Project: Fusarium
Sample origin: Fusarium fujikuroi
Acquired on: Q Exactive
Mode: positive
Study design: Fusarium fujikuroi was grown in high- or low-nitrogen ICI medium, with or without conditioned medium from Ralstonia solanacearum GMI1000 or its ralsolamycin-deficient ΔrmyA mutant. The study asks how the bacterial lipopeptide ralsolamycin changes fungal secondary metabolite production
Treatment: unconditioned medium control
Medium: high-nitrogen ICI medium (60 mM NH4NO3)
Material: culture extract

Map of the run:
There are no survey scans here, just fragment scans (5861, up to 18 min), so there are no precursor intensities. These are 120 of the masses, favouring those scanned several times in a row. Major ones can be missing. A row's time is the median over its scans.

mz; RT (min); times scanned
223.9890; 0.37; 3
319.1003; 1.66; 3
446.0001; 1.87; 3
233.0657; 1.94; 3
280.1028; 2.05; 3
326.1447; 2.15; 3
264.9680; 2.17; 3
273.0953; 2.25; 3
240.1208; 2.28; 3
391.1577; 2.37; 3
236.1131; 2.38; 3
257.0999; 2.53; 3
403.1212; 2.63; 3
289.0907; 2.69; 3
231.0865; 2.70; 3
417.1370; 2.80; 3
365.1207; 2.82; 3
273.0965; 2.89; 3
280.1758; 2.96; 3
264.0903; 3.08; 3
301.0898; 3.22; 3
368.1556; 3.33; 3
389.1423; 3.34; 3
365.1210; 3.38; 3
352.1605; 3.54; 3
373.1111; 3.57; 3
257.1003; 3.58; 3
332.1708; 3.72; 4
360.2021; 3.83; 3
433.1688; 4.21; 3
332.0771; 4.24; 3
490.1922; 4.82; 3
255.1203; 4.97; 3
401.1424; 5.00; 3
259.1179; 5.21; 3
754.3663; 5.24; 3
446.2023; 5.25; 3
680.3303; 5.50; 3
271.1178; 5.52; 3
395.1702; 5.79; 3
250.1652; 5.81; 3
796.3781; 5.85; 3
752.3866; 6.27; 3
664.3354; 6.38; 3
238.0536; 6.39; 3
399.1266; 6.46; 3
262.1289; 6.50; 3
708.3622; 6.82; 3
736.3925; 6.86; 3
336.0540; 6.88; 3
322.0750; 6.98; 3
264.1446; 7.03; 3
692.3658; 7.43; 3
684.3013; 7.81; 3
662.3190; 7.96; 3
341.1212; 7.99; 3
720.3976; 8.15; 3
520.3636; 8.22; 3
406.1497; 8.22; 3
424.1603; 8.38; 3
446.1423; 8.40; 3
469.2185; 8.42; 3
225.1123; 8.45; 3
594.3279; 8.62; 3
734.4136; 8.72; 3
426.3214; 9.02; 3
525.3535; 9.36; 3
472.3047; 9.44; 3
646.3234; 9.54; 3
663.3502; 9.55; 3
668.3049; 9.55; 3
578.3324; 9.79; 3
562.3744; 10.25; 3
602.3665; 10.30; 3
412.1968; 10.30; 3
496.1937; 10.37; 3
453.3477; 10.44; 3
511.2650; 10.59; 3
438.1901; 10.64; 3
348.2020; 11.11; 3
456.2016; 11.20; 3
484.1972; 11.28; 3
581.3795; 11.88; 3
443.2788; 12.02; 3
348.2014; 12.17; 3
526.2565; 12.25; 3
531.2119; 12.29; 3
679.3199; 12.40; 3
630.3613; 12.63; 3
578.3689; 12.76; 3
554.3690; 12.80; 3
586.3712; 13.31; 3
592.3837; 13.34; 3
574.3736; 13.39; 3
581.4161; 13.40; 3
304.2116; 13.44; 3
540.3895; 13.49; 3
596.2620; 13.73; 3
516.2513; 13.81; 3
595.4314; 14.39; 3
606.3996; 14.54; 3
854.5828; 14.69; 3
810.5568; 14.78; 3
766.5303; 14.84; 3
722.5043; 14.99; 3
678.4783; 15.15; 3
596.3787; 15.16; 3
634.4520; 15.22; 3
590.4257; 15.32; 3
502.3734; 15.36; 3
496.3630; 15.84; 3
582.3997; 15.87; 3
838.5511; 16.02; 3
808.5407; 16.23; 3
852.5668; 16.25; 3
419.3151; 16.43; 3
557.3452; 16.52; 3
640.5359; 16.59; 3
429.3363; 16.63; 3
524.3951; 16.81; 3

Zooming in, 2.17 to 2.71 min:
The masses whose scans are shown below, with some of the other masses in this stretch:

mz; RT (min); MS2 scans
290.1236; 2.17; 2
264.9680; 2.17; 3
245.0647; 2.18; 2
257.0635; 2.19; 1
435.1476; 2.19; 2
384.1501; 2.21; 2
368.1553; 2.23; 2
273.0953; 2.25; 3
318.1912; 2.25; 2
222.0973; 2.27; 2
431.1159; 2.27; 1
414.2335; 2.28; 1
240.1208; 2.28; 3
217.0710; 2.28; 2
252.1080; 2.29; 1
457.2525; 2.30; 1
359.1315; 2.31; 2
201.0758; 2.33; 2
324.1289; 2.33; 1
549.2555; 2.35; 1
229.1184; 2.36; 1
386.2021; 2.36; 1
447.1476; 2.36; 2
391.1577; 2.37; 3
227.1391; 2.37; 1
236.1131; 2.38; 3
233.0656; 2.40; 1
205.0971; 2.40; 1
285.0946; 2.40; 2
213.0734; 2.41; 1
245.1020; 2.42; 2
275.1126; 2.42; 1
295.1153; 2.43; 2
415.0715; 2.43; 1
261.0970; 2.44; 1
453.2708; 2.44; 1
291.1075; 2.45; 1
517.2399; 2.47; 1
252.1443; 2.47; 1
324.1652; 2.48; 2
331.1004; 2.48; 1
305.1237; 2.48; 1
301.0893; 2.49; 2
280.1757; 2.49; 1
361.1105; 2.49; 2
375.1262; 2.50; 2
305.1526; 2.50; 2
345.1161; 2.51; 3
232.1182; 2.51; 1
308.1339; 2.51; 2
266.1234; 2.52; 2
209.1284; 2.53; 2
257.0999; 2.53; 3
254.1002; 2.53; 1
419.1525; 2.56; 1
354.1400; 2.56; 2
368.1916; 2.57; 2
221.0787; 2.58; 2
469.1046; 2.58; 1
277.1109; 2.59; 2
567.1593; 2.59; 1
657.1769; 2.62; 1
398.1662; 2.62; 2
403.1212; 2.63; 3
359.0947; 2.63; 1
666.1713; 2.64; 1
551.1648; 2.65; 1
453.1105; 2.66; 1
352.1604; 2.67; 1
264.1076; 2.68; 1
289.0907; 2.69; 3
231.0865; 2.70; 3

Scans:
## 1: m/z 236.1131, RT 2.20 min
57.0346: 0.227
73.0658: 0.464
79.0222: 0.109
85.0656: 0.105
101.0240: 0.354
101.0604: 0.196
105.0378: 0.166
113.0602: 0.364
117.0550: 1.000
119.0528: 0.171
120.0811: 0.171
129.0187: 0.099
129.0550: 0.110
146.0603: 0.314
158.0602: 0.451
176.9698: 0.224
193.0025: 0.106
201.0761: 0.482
Best ion formula, uncertain: C9H18NO6+.
Fragment ions: 57.0346 C3H5O+ loss of C6H13NO5; 73.0658 C4H9O+ loss of C5H9NO5; 85.0656 C5H9O+ loss of C4H9NO5; 101.0240 C4H5O3+ loss of C5H13NO3; 101.0604 C5H9O2+ loss of C4H9NO4; 113.0602 C6H9O2+ loss of C3H9NO4; 117.0550 C5H9O3+ loss of C4H9NO3; 129.0187 C5H5O4+; 129.0550 C6H9O3+ loss of C3H9NO3; 201.0761 C9H13O5+ loss of H2O + NH3

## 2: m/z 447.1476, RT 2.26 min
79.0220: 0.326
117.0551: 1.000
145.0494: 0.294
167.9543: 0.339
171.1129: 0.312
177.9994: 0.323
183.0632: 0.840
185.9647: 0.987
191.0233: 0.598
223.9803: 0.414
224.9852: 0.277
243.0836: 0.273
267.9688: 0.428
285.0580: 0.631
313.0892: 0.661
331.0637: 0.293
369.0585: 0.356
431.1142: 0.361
Fragments with one fitting formula: 117.0551 C5H9O3+.

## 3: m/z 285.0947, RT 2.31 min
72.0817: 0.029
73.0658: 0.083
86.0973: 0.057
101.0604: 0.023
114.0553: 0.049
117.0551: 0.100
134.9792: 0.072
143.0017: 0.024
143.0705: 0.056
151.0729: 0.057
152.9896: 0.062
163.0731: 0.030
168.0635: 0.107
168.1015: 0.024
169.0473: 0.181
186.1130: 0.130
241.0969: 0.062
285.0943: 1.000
Fragments with one fitting formula: 117.0551 C5H9O3+, 114.0553 C5H8NO2+, 101.0604 C5H9O2+, 73.0658 C4H9O+, 72.0817 C4H10N+.

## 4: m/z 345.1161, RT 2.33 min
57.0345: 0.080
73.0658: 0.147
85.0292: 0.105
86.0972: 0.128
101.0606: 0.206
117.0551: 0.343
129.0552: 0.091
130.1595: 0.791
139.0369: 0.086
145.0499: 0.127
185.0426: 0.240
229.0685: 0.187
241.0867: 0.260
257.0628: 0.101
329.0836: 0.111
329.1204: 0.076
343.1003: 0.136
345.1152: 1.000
Fragments with one fitting formula: 130.1595 C8H20N+, 129.0552 C6H9O3+, 117.0551 C5H9O3+, 101.0606 C5H9O2+, 86.0972 C5H12N+, 85.0292 C4H5O2+.

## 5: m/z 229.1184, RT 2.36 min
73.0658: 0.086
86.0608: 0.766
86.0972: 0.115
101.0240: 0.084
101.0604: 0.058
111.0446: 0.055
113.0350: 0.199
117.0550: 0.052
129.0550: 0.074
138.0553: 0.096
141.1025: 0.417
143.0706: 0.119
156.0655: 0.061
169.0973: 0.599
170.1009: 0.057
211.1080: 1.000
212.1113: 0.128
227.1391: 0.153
C10H17N2O4+; most likely C10H16N2O4 as [M+H]+. No structure assigned.
Fragment ions: 73.0658 C4H9O+ loss of C6H8N2O3; 86.0608 C4H8NO+ loss of C6H9NO3; 86.0972 C5H12N+ loss of C5H5NO4; 101.0240 C4H5O3+ loss of C6H12N2O; 101.0604 C5H9O2+ loss of C5H8N2O2; 111.0446 C6H7O2+ loss of C4H10N2O2; 113.0350 C4H5N2O2+ loss of C6H12O2; 117.0550 C5H9O3+ loss of C5H8N2O; 129.0550 C6H9O3+ loss of C4H8N2O; 138.0553 C7H8NO2+ loss of C3H9NO2; 141.1025 C7H13N2O+ loss of C3H4O3; 156.0655 C7H10NO3+ loss of C3H7NO; 169.0973 C8H13N2O2+ loss of C2H4O2; 211.1080 C10H15N2O3+ loss of H2O

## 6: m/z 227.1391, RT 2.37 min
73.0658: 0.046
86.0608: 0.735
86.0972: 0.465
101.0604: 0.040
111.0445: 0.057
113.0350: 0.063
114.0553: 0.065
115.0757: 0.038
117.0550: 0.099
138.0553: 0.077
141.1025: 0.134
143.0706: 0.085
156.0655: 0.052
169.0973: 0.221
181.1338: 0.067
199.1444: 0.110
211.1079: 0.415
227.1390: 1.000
The ion is C11H19N2O3+.
Fragment ions: 73.0658 C4H9O+ loss of C7H10N2O2; 86.0608 C4H8NO+ loss of C7H11NO2; 86.0972 C5H12N+ loss of C6H7NO3; 101.0604 C5H9O2+ loss of C6H10N2O; 111.0445 C6H7O2+ loss of C5H12N2O; 113.0350 C4H5N2O2+ loss of C7H14O; 114.0553 C5H8NO2+ loss of C6H11NO; 115.0757 C6H11O2+ loss of C5H8N2O; 117.0550 C5H9O3+ loss of C6H10N2; 138.0553 C7H8NO2+ loss of C4H11NO; 141.1025 C7H13N2O+ loss of C4H6O2; 156.0655 C7H10NO3+ loss of C4H9N; 169.0973 C8H13N2O2+ loss of C3H6O; 181.1338 C10H17N2O+ loss of CH2O2; 199.1444 C10H19N2O2+ loss of CO; 211.1079 C10H15N2O3+ loss of CH4; 227.1390 precursor

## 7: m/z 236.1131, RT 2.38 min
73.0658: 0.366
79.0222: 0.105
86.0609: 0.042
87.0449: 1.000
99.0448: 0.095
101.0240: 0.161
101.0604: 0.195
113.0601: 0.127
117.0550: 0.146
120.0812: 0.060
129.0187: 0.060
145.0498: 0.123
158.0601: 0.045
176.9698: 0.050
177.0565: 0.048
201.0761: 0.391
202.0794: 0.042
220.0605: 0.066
C9H18NO6+; most likely C9H14O6 as [M+NH4]+. No structure assigned.
Fragment ions: 73.0658 C4H9O+ loss of C5H9NO5; 87.0449 C4H7O2+ loss of C5H11NO4; 99.0448 C5H7O2+ loss of C4H11NO4; 101.0240 C4H5O3+ loss of C5H13NO3; 101.0604 C5H9O2+ loss of C4H9NO4; 113.0601 C6H9O2+ loss of C3H9NO4; 117.0550 C5H9O3+ loss of C4H9NO3; 129.0187 C5H5O4+; 145.0498 C6H9O4+ loss of C3H9NO2; 201.0761 C9H13O5+ loss of H2O + NH3

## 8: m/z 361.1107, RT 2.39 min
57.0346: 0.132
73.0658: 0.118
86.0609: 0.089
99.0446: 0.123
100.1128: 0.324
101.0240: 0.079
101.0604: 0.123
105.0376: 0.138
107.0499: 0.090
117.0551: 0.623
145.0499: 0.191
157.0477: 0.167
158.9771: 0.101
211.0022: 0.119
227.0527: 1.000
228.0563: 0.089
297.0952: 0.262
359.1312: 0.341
Best ion formula, uncertain: C13H22NaO10+.
Fragment ions: 73.0658 C4H9O+; 99.0446 C5H7O2+; 101.0240 C4H5O3+; 101.0604 C5H9O2+; 107.0499 C7H7O+; 117.0551 C5H9O3+; 145.0499 C6H9O4+; 157.0477 C5H10NaO4+; 227.0527 C8H12NaO6+ loss of C5H10O4; 297.0952 C12H18NaO7+ loss of CH2O2 + H2O

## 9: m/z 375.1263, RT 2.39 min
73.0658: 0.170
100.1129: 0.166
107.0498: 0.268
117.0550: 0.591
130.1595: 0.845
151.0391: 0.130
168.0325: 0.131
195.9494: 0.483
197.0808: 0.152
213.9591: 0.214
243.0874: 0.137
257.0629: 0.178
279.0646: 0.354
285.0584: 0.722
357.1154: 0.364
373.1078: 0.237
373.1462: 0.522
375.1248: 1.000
Fragments with one fitting formula: 130.1595 C8H20N+, 117.0550 C5H9O3+, 107.0498 C7H7O+, 100.1129 C6H14N+, 73.0658 C4H9O+.

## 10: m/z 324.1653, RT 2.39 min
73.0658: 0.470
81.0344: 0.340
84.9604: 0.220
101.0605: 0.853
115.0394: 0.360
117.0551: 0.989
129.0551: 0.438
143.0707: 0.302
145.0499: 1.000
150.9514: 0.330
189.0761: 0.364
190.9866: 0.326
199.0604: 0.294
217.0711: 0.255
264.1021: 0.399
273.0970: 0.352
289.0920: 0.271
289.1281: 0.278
C13H26NO8+; most likely C13H22O8 as [M+NH4]+. No structure assigned.
Fragment ions: 73.0658 C4H9O+; 81.0344 C5H5O+; 101.0605 C5H9O2+; 115.0394 C5H7O3+; 117.0551 C5H9O3+; 129.0551 C6H9O3+ loss of C7H17NO5; 145.0499 C6H9O4+ loss of C7H17NO4; 189.0761 C8H13O5+ loss of C5H13NO3; 289.1281 C13H21O7+ loss of H2O + NH3

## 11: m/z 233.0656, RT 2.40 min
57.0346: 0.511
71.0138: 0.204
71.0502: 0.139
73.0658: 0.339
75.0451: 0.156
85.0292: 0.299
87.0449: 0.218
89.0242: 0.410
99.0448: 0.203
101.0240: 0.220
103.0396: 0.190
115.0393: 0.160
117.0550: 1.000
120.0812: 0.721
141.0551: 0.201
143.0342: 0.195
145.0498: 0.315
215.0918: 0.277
Precursor loses C5H8O4 to 101.0240, C6H10O5 to 71.0138, C6H8O6 to 57.0346. Fragments with one fitting formula: 141.0551 C7H9O3+, 117.0550 C5H9O3+, 115.0393 C5H7O3+, 103.0396 C4H7O3+, 101.0240 C4H5O3+, 99.0448 C5H7O2+, 89.0242 C3H5O3+, 87.0449 C4H7O2+, 85.0292 C4H5O2+, 75.0451 C3H7O2+, 73.0658 C4H9O+.

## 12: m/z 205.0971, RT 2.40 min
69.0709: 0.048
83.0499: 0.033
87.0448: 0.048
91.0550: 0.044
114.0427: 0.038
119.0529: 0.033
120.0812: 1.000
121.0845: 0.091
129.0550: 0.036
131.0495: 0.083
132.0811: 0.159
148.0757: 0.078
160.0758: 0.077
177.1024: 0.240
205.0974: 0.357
The ion is C11H13N2O2+. Class: Carboxylic acids and derivatives.
Fragment ions: 69.0709 C5H9+ loss of C6H4N2O2; 87.0448 C4H7O2+ loss of C7H6N2; 91.0550 C7H7+ loss of C4H6N2O2; 120.0812 C8H10N+ loss of C3H3NO2; 131.0495 C9H7O+ loss of C2H6N2O; 132.0811 C9H10N+ loss of C2H3NO2; 148.0757 C9H10NO+ loss of C2H3NO; 160.0758 C10H10NO+ loss of CH3NO; 177.1024 C10H13N2O+ loss of CO

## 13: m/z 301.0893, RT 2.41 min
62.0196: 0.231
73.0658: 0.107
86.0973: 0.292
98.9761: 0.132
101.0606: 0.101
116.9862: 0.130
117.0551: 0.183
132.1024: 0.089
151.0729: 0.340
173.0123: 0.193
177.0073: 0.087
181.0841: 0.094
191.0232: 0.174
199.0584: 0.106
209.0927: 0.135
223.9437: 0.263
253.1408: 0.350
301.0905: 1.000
Fragments with one fitting formula: 117.0551 C5H9O3+, 101.0606 C5H9O2+, 86.0973 C5H12N+.

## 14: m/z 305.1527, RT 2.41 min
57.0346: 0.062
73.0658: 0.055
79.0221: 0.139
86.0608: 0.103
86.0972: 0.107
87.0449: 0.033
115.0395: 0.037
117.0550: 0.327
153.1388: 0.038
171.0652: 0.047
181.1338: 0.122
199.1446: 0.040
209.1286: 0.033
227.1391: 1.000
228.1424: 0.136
Fragments with one fitting formula: 117.0550 C5H9O3+, 86.0972 C5H12N+, 86.0608 C4H8NO+. Ranked ion formulas (unconfirmed): C13H25N2O4S+, score 0.47.

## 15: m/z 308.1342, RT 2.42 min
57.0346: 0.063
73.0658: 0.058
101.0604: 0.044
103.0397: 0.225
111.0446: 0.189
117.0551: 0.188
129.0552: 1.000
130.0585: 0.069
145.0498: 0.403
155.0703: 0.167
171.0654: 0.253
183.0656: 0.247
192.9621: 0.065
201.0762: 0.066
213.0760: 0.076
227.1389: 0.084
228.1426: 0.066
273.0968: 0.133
C12H22NO8+; most likely C12H18O8 as [M+NH4]+. No structure assigned.
Fragment ions: 57.0346 C3H5O+; 73.0658 C4H9O+; 101.0604 C5H9O2+; 103.0397 C4H7O3+; 111.0446 C6H7O2+ loss of C6H15NO6; 117.0551 C5H9O3+ loss of C7H13NO5; 129.0552 C6H9O3+ loss of C6H13NO5; 145.0498 C6H9O4+ loss of C6H13NO4; 155.0703 C8H11O3+ loss of C4H11NO5; 171.0654 C8H11O4+ loss of C4H11NO4; 183.0656 C9H11O4+; 201.0762 C9H13O5+ loss of C3H9NO3; 213.0760 C10H13O5+; 273.0968 C12H17O7+ loss of H2O + NH3

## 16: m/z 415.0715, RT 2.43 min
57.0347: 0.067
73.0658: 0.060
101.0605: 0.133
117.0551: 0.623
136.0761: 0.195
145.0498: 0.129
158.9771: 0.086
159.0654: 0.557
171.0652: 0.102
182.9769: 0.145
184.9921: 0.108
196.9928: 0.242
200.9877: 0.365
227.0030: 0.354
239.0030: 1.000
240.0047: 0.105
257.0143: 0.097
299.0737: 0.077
Fragments with one fitting formula: 136.0761 C8H10NO+, 117.0551 C5H9O3+, 101.0605 C5H9O2+.

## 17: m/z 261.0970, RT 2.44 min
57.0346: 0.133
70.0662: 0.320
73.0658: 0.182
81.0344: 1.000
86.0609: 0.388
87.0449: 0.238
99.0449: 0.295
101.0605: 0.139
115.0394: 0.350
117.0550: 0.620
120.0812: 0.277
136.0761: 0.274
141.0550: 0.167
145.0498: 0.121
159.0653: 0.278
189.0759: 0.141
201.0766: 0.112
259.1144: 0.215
Precursor loses C2H4O2 to 201.0766, C6H10O4 to 115.0394, C6H10O5 to 99.0449, C6H12O6 to 81.0344. Fragments with one fitting formula: 141.0550 C7H9O3+, 136.0761 C8H10NO+, 120.0812 C8H10N+, 117.0550 C5H9O3+, 115.0394 C5H7O3+, 101.0605 C5H9O2+, 99.0449 C5H7O2+, 87.0449 C4H7O2+, 86.0609 C4H8NO+, 81.0344 C5H5O+, 73.0658 C4H9O+.

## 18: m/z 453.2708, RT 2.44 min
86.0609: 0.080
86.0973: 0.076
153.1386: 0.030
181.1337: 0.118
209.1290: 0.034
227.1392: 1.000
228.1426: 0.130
The ion is C22H37N4O6+. Class: Carboxylic acids and derivatives.
Fragment ions: 86.0609 C4H8NO+; 86.0973 C5H12N+; 181.1337 C10H17N2O+; 227.1392 C11H19N2O3+

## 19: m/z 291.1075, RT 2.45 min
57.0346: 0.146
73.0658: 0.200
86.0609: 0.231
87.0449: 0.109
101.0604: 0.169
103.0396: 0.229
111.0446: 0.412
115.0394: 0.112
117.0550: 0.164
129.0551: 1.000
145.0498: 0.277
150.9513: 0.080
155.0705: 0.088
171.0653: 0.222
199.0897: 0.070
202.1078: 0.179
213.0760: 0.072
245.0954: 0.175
Appears at about the same time as scan 15, and the two masses fit one molecule, C12H18O8, as [M+NH4]+ there and [M+H]+ here. So this ion is probably C12H19O8+.
Fragment ions: 57.0346 C3H5O+; 73.0658 C4H9O+; 87.0449 C4H7O2+; 101.0604 C5H9O2+ loss of C7H10O6; 103.0396 C4H7O3+ loss of C8H12O5; 111.0446 C6H7O2+ loss of C6H12O6; 115.0394 C5H7O3+ loss of C7H12O5; 117.0550 C5H9O3+ loss of C7H10O5; 129.0551 C6H9O3+ loss of C6H10O5; 145.0498 C6H9O4+ loss of C6H10O4; 155.0705 C8H11O3+ loss of C4H8O5; 171.0653 C8H11O4+ loss of C4H8O4; 213.0760 C10H13O5+ loss of C2H6O3

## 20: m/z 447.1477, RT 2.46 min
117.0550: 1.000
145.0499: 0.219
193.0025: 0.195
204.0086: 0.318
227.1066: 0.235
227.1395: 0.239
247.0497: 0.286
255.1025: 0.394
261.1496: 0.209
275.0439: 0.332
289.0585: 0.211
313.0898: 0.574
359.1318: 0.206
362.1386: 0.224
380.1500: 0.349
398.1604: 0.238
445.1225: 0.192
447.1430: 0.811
Fragments with one fitting formula: 117.0550 C5H9O3+.

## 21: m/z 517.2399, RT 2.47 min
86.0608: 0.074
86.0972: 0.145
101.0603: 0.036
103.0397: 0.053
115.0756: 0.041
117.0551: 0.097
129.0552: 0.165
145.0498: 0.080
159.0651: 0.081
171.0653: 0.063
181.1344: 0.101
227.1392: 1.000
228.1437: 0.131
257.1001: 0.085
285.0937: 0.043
Fragments with one fitting formula: 129.0552 C6H9O3+, 117.0551 C5H9O3+, 103.0397 C4H7O3+, 86.0972 C5H12N+, 86.0608 C4H8NO+.

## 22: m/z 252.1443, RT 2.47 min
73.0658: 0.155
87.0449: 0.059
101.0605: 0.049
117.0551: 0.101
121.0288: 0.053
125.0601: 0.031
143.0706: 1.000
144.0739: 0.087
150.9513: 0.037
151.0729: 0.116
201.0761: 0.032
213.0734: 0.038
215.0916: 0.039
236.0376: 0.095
C10H22NO6+; most likely C10H18O6 as [M+NH4]+. No structure assigned.
Fragment ions: 73.0658 C4H9O+ loss of C6H13NO5; 87.0449 C4H7O2+ loss of C6H15NO4; 101.0605 C5H9O2+ loss of C5H13NO4; 117.0551 C5H9O3+ loss of C5H13NO3; 121.0288 C7H5O2+

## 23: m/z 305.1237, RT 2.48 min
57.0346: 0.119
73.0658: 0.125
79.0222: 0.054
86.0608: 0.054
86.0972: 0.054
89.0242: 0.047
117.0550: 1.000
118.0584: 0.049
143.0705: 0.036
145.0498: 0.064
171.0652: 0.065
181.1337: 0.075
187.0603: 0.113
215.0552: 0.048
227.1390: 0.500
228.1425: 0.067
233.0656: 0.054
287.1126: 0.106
Fragments with one fitting formula: 117.0550 C5H9O3+, 86.0972 C5H12N+, 86.0608 C4H8NO+, 73.0658 C4H9O+.

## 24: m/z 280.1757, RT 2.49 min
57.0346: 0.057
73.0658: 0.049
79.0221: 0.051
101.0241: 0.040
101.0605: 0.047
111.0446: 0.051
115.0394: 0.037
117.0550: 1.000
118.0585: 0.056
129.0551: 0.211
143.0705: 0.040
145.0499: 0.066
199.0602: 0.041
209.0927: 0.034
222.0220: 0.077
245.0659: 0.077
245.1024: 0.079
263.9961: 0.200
C12H26NO6+; most likely C12H22O6 as [M+NH4]+. No structure assigned.
Fragment ions: 57.0346 C3H5O+; 73.0658 C4H9O+; 101.0605 C5H9O2+ loss of C7H17NO4; 111.0446 C6H7O2+; 117.0550 C5H9O3+ loss of C7H17NO3; 129.0551 C6H9O3+; 145.0499 C6H9O4+

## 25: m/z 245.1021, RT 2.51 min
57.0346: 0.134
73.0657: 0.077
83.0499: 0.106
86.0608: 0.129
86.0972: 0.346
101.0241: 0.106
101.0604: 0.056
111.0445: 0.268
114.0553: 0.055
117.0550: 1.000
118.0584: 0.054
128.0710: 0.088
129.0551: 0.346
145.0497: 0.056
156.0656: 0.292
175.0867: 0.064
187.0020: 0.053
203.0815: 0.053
Precursor loses C6H10O5 to 83.0499. Fragments with one fitting formula: 129.0551 C6H9O3+, 128.0710 C6H10NO2+, 117.0550 C5H9O3+, 114.0553 C5H8NO2+, 111.0445 C6H7O2+, 101.0604 C5H9O2+, 101.0241 C4H5O3+, 86.0972 C5H12N+, 86.0608 C4H8NO+, 83.0499 C5H7O+, 73.0657 C4H9O+.

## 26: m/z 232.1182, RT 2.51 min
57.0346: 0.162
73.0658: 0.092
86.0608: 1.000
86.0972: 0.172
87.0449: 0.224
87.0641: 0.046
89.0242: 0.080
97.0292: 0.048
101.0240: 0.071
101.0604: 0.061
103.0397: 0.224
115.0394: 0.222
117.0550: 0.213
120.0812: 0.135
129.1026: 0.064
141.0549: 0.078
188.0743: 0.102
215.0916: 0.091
The ion is C10H18NO5+.
Fragment ions: 57.0346 C3H5O+ loss of C7H13NO4; 73.0658 C4H9O+ loss of C6H9NO4; 86.0608 C4H8NO+ loss of C6H10O4; 86.0972 C5H12N+ loss of C5H6O5; 87.0449 C4H7O2+ loss of C6H11NO3; 89.0242 C3H5O3+ loss of C7H13NO2; 97.0292 C5H5O2+ loss of C5H13NO3; 101.0240 C4H5O3+ loss of C6H13NO2; 101.0604 C5H9O2+ loss of C5H9NO3; 103.0397 C4H7O3+ loss of C6H11NO2; 115.0394 C5H7O3+ loss of C5H11NO2; 117.0550 C5H9O3+ loss of C5H9NO2; 120.0812 C8H10N+; 141.0549 C7H9O3+ loss of C3H9NO2; 215.0916 C10H15O5+ loss of NH3

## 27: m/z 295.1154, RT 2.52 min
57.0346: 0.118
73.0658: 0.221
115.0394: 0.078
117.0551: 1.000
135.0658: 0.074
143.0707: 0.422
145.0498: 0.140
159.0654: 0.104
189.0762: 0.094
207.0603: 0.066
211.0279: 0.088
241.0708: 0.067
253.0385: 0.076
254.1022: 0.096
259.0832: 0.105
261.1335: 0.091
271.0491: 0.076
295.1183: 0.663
Fragments with one fitting formula: 117.0551 C5H9O3+, 115.0394 C5H7O3+.

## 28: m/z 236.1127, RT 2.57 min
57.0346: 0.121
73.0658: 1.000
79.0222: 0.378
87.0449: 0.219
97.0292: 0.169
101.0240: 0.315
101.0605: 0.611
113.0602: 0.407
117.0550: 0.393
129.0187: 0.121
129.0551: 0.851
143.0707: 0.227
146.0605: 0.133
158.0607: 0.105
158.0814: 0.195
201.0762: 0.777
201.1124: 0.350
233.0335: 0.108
C9H18NO6+; most likely C9H14O6 as [M+NH4]+. No structure assigned.
Fragment ions: 73.0658 C4H9O+ loss of C5H9NO5; 87.0449 C4H7O2+ loss of C5H11NO4; 97.0292 C5H5O2+; 101.0240 C4H5O3+ loss of C5H13NO3; 101.0605 C5H9O2+ loss of C4H9NO4; 113.0602 C6H9O2+ loss of C3H9NO4; 117.0550 C5H9O3+ loss of C4H9NO3; 129.0187 C5H5O4+; 129.0551 C6H9O3+ loss of C3H9NO3; 158.0814 C7H12NO3+ loss of C2H6O3; 201.0762 C9H13O5+ loss of H2O + NH3

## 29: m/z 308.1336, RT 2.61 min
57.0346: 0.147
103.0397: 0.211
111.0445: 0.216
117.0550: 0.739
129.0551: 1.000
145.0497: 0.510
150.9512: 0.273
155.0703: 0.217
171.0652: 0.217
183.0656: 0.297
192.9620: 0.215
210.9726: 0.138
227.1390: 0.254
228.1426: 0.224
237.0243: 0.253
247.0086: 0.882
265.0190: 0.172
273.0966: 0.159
C12H22NO8+; most likely C12H18O8 as [M+NH4]+. No structure assigned.
Fragment ions: 57.0346 C3H5O+; 103.0397 C4H7O3+; 111.0445 C6H7O2+ loss of C6H15NO6; 117.0550 C5H9O3+ loss of C7H13NO5; 129.0551 C6H9O3+ loss of C6H13NO5; 145.0497 C6H9O4+ loss of C6H13NO4; 155.0703 C8H11O3+ loss of C4H11NO5; 171.0652 C8H11O4+ loss of C4H11NO4; 183.0656 C9H11O4+; 273.0966 C12H17O7+ loss of H2O + NH3

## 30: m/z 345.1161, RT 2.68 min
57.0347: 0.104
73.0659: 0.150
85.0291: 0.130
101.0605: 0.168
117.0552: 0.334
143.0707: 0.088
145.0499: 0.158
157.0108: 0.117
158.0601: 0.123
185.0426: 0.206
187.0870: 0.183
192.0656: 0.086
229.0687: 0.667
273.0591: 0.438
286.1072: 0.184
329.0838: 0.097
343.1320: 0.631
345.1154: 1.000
Fragments with one fitting formula: 117.0552 C5H9O3+, 101.0605 C5H9O2+, 85.0291 C4H5O2+.

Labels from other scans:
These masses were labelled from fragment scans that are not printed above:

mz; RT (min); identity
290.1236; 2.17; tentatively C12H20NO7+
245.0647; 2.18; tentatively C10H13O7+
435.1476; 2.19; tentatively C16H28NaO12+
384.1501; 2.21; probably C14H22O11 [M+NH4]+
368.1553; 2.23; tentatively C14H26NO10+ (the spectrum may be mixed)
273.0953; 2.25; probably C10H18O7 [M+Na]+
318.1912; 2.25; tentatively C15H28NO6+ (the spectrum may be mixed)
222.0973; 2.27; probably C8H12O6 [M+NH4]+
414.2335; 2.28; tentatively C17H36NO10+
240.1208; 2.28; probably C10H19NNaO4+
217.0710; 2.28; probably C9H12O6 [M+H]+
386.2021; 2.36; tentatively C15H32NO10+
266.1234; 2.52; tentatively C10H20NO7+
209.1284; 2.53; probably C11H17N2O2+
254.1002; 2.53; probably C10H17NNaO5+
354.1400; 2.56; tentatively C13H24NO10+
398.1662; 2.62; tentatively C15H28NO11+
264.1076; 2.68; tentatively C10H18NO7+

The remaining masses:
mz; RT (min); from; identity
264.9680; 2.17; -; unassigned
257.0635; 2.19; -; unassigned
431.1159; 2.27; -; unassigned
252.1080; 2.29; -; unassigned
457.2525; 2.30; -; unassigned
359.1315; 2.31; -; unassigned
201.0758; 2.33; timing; probably [M+H-H2O]+ of the molecule that gives 236.1131 (C9H14O6)
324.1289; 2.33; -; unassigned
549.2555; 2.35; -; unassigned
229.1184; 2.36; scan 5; probably C10H16N2O4 [M+H]+
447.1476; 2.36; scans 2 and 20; unassigned
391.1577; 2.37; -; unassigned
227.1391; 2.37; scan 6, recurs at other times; C11H19N2O3+ (perhaps background, or a peak's tail)
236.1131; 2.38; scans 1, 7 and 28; probably C9H14O6 [M+NH4]+
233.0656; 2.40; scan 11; unassigned
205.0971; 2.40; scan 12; C11H13N2O2+
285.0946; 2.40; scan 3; unassigned
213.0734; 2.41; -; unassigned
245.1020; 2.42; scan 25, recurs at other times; unassigned (perhaps background, or a peak's tail)
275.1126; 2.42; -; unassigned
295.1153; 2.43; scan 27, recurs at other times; unassigned (perhaps background, or a peak's tail)
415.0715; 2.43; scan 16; unassigned
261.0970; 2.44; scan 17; unassigned
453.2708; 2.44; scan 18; C22H37N4O6+
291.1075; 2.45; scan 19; probably C12H18O8 [M+H]+
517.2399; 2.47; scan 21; unassigned
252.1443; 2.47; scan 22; probably C10H18O6 [M+NH4]+
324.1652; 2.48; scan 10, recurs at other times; probably C13H22O8 [M+NH4]+ (perhaps background, or a peak's tail)
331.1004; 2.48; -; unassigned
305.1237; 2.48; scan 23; unassigned
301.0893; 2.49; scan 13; unassigned
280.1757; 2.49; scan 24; probably C12H22O6 [M+NH4]+
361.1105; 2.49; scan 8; tentatively C13H22NaO10+
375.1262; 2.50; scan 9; unassigned
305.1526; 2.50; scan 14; unassigned
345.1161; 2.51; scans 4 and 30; unassigned
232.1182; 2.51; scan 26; C10H18NO5+
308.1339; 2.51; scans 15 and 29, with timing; probably [M+NH4]+ of the molecule that gives 291.1075 (C12H18O8)
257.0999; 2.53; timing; probably [M+Na]+ of the molecule that gives 252.1443 (C10H18O6)
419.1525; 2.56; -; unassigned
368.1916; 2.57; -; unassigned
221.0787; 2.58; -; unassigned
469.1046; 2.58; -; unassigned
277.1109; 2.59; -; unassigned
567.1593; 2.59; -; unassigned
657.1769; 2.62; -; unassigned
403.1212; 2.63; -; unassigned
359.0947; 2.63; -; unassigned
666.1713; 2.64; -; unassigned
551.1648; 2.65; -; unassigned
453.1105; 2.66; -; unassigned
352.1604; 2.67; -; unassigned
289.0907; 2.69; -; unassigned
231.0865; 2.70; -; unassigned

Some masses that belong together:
- At 2.38 min, 2 masses probably come from one molecule, C9H14O6: 236.1131 [M+NH4]+ and 201.0758 [M+H-H2O]+.
- At 2.45 min, 2 masses probably come from one molecule, C12H18O8: 291.1075 [M+H]+ and 308.1339 [M+NH4]+.
- At 2.47 min, 2 masses probably come from one molecule, C10H18O6: 252.1443 [M+NH4]+ and 257.0999 [M+Na]+.